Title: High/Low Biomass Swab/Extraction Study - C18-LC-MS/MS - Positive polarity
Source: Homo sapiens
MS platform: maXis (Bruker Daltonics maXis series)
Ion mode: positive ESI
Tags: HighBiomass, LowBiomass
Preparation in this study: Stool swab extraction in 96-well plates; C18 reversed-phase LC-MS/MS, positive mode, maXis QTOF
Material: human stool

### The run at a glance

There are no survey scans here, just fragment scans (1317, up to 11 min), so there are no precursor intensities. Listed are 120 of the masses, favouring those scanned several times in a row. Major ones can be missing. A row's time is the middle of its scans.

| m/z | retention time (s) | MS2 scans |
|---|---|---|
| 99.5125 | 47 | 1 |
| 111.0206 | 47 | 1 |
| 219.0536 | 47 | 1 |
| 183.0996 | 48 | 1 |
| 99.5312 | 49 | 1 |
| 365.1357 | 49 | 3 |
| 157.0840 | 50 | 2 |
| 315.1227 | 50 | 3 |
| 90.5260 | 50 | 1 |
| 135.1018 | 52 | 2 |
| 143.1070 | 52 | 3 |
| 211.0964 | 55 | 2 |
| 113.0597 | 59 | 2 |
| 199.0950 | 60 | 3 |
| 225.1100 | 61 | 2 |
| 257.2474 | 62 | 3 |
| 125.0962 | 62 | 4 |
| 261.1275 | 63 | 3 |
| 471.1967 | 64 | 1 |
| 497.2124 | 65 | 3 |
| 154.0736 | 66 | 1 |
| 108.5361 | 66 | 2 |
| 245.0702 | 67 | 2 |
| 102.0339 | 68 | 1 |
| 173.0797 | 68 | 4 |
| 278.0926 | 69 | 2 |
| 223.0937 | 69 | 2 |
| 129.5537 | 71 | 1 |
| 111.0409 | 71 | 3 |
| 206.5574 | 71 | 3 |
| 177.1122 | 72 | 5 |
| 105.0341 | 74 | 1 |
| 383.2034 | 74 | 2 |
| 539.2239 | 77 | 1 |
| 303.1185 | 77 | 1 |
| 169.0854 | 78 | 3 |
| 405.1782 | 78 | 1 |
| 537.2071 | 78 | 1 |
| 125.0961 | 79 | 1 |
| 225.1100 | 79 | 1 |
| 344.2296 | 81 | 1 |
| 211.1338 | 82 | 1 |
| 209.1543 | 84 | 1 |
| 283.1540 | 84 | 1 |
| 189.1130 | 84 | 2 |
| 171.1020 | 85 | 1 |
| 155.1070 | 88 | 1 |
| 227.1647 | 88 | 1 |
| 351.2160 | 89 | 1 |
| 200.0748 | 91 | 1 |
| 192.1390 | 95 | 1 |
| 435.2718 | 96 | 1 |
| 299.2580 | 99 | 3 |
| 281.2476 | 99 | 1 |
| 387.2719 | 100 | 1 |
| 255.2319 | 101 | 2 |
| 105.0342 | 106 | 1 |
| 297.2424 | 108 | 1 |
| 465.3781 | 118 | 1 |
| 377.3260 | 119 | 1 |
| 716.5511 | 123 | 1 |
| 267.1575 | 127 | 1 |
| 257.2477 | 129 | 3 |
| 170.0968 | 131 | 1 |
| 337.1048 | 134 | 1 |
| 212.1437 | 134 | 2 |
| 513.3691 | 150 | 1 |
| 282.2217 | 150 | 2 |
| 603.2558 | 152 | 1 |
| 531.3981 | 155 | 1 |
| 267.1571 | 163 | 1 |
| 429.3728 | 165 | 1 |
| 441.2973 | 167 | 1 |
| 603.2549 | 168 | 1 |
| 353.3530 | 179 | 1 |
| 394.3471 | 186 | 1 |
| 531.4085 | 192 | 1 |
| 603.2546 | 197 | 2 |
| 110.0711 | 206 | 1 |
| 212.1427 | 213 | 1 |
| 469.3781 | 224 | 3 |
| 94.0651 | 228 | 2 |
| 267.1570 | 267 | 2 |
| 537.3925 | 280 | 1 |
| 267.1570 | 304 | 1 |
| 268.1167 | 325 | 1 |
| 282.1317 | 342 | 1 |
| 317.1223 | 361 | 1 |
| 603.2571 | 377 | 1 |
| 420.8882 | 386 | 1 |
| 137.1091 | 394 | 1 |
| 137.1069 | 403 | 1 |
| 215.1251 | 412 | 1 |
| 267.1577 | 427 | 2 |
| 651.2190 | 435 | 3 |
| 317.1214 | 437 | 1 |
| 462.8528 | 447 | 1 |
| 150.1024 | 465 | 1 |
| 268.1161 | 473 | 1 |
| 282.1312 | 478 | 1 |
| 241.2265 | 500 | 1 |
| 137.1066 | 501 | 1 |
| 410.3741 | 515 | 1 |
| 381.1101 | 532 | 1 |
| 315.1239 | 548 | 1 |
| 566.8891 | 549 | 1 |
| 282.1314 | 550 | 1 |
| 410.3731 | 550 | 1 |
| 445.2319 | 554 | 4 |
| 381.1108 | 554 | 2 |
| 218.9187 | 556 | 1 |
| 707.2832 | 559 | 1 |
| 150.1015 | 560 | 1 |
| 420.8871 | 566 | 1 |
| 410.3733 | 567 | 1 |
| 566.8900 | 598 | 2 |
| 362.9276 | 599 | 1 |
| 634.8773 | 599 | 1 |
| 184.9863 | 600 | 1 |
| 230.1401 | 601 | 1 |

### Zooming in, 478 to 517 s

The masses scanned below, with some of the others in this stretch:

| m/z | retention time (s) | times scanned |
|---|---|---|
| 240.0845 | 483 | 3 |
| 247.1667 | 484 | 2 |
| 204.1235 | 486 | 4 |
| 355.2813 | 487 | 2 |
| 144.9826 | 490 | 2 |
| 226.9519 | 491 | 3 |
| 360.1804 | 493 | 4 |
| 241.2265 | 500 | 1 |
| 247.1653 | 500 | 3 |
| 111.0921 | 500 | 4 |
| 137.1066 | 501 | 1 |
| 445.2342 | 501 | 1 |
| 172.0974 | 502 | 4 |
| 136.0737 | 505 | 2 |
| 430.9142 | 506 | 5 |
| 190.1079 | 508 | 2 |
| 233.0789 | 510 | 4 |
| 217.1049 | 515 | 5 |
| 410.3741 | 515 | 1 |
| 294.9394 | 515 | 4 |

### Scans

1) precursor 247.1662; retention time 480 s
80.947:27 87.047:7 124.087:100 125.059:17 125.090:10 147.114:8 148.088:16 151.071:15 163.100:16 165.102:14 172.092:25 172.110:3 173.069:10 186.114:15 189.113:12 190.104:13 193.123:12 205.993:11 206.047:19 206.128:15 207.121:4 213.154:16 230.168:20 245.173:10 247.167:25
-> The ion at 124.087 would be the monomer if this is a proton-bound dimer. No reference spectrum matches. Candidate ion formulas, none certain: C11H23N2O4+, score 0.16.

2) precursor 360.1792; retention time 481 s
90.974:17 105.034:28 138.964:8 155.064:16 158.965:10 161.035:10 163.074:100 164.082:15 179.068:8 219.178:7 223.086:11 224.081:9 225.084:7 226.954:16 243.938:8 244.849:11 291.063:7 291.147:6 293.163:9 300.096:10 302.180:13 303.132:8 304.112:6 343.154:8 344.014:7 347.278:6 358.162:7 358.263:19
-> Best ion formula, uncertain: C20H26NO5+. A better scan would help confirm this. Some main peaks are unassigned, so the spectrum may be mixed.

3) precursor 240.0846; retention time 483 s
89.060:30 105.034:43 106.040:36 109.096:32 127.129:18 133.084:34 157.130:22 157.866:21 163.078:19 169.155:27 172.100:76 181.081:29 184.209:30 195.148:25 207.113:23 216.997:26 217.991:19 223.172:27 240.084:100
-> Best ion formula, uncertain: C9H15NNaO5+. Another ion of the same compound would help confirm this. Some main peaks are unassigned, so the spectrum may be mixed.

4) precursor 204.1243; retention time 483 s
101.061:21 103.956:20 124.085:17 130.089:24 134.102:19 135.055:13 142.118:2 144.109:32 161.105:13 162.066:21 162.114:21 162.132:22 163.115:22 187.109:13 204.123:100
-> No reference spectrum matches. No formula scored well. Mass differences fit C2H2O to 162.114. By mass alone: 101.061 C5H9O2+.

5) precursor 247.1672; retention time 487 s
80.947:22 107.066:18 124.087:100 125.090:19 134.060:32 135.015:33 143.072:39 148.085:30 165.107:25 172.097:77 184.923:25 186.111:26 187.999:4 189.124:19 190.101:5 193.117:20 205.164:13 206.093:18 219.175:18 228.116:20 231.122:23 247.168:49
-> Best ion formula, uncertain: C12H19N6+. This spectrum alone may not be enough to confirm it. Some main peaks are unassigned, so the spectrum may be mixed.

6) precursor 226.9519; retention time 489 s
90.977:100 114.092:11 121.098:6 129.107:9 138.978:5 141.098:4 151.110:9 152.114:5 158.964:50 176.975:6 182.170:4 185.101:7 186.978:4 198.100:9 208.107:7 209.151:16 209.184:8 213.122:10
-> Likely salt cluster ion. A better scan would help confirm this. Confidence 0.95.

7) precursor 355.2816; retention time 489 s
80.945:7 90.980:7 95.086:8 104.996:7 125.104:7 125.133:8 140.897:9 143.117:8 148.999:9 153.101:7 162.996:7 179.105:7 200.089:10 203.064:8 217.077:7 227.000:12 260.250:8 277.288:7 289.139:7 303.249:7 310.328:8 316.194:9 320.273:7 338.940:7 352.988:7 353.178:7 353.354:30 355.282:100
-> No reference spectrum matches. No formula scored well. By mass alone: 125.133 C9H17+, 95.086 C7H11+.

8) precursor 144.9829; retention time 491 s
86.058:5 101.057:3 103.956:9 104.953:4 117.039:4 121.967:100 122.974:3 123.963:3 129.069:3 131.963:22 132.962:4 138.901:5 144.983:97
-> Probably not a sample metabolite as such: iron adduct ion, FeC3H7NO2+. Confidence 0.95.

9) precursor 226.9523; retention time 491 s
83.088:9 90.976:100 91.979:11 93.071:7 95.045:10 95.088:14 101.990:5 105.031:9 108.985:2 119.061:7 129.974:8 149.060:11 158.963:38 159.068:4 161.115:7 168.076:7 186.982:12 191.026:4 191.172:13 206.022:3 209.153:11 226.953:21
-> Likely salt cluster ion. A better scan would help confirm this. Confidence 0.95.

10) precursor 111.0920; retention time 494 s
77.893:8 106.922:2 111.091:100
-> Best ion formula, uncertain: C6H11N2+. Another ion of the same compound would help confirm this.

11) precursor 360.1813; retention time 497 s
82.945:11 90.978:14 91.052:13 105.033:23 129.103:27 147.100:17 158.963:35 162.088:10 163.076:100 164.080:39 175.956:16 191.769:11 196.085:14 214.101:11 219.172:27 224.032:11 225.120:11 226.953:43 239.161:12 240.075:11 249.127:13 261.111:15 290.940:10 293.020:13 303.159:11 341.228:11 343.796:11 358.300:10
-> Best ion formula, uncertain: C20H26NO5+. Some main peaks are unassigned, so the spectrum may be mixed.

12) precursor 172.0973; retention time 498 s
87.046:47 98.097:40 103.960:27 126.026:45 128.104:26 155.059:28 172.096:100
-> Best ion formula, uncertain: C8H14NO3+. A better scan would help confirm this.

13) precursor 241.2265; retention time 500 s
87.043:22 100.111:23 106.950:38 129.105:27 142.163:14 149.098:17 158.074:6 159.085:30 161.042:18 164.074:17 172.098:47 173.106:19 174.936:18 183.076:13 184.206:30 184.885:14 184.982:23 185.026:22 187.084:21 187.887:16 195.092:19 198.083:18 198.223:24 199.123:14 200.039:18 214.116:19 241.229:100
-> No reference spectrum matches. No formula scored well. By mass alone: 100.111 C6H14N+.

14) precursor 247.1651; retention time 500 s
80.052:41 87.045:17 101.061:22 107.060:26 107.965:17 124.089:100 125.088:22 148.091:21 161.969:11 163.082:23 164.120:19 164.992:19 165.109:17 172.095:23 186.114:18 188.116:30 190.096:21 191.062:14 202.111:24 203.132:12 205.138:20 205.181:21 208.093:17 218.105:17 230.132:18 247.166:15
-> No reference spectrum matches. No formula scored well. By mass alone: 101.061 C5H9O2+, 87.045 C4H7O2+.

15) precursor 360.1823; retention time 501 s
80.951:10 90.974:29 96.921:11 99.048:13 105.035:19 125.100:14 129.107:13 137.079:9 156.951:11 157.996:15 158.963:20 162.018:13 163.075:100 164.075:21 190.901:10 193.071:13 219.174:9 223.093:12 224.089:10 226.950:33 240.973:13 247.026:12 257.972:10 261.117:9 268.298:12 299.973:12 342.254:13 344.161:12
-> Best ion formula, uncertain: C20H26NO5+. Some main peaks are unassigned, so the spectrum may be mixed.

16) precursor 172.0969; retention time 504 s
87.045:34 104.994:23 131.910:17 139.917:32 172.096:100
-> Best ion formula, uncertain: C8H14NO3+.

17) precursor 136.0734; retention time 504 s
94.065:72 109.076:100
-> Ion formula C6H11NNaO+; adduct and structure open. Another ion of the same compound would help confirm this.

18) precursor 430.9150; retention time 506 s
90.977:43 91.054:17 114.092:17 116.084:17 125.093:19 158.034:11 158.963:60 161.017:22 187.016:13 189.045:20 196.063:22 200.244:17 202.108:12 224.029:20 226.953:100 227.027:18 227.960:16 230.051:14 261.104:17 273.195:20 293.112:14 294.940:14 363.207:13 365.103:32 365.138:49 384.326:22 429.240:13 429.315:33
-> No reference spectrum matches. No formula scored well. By mass alone: 91.054 C7H7+. Often a marker: 91.054 (benzyl or tropylium); isomers are possible.

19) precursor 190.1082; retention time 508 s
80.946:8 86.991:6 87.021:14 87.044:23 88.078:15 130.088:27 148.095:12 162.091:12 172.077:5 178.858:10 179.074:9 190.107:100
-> Best ion formula, uncertain: C8H16NO4+.

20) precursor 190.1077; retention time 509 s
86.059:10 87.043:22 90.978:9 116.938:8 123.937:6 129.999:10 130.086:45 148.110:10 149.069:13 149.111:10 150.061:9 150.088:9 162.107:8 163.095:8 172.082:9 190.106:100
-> Ion formula C8H16NO4+; adduct and structure open. Confidence 0.94.
Annotated peaks: 190.106 precursor | 130.086 C6H12NO2+ loss of C2H4O2 | 87.043 C4H7O2+ | 86.059 C4H8NO+

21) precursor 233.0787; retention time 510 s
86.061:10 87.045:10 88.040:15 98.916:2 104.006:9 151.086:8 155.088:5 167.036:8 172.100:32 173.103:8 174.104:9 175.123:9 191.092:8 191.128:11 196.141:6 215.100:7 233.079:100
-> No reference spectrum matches. No formula scored well. By mass alone: 88.040 C3H6NO2+, 87.045 C4H7O2+, 86.061 C4H8NO+.

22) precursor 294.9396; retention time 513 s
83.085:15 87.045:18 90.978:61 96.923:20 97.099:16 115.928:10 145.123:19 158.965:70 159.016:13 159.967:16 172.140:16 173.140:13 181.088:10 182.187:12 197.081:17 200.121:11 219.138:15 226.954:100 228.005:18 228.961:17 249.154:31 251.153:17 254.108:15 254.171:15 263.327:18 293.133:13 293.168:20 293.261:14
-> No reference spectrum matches. No formula scored well. By mass alone: 87.045 C4H7O2+, 83.085 C6H11+.

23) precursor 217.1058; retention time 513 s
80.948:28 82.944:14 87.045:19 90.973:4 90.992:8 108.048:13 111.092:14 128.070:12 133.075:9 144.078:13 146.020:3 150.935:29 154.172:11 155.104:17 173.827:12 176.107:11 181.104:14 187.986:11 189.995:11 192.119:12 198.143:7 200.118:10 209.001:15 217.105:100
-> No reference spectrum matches. No formula scored well. By mass alone: 111.092 C6H11N2+.

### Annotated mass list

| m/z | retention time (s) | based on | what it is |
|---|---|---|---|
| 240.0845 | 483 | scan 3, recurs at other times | tentatively C9H15NNaO5+ (the spectrum may be mixed) (perhaps background, or a peak's tail) |
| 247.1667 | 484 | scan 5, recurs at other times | tentatively C12H19N6+ (the spectrum may be mixed) (perhaps background, or a peak's tail) |
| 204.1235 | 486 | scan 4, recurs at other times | unassigned (perhaps background, or a peak's tail) |
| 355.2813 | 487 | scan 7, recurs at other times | unassigned (perhaps background, or a peak's tail) |
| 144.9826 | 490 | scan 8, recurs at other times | probably an iron adduct ion (perhaps background, or a peak's tail) |
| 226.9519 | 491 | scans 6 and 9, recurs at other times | probably a salt cluster ion (perhaps background, or a peak's tail) |
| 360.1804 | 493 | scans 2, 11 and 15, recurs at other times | tentatively C20H26NO5+ (the spectrum may be mixed) (perhaps background, or a peak's tail) |
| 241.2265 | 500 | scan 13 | unassigned |
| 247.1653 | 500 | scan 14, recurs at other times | unassigned (perhaps background, or a peak's tail) |
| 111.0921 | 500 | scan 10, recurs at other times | tentatively C6H11N2+ (perhaps background, or a peak's tail) |
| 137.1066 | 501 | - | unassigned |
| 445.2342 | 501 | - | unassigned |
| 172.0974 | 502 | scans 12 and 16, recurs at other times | tentatively C8H14NO3+ (perhaps background, or a peak's tail) |
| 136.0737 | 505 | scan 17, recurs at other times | probably C6H11NNaO+ (perhaps background, or a peak's tail) |
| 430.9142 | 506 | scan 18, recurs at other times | unassigned (perhaps background, or a peak's tail) |
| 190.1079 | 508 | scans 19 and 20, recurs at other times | tentatively C8H16NO4+ (perhaps background, or a peak's tail) |
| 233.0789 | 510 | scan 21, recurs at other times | unassigned (perhaps background, or a peak's tail) |
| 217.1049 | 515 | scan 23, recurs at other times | unassigned (perhaps background, or a peak's tail) |
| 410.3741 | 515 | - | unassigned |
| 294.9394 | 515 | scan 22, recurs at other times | unassigned (perhaps background, or a peak's tail) |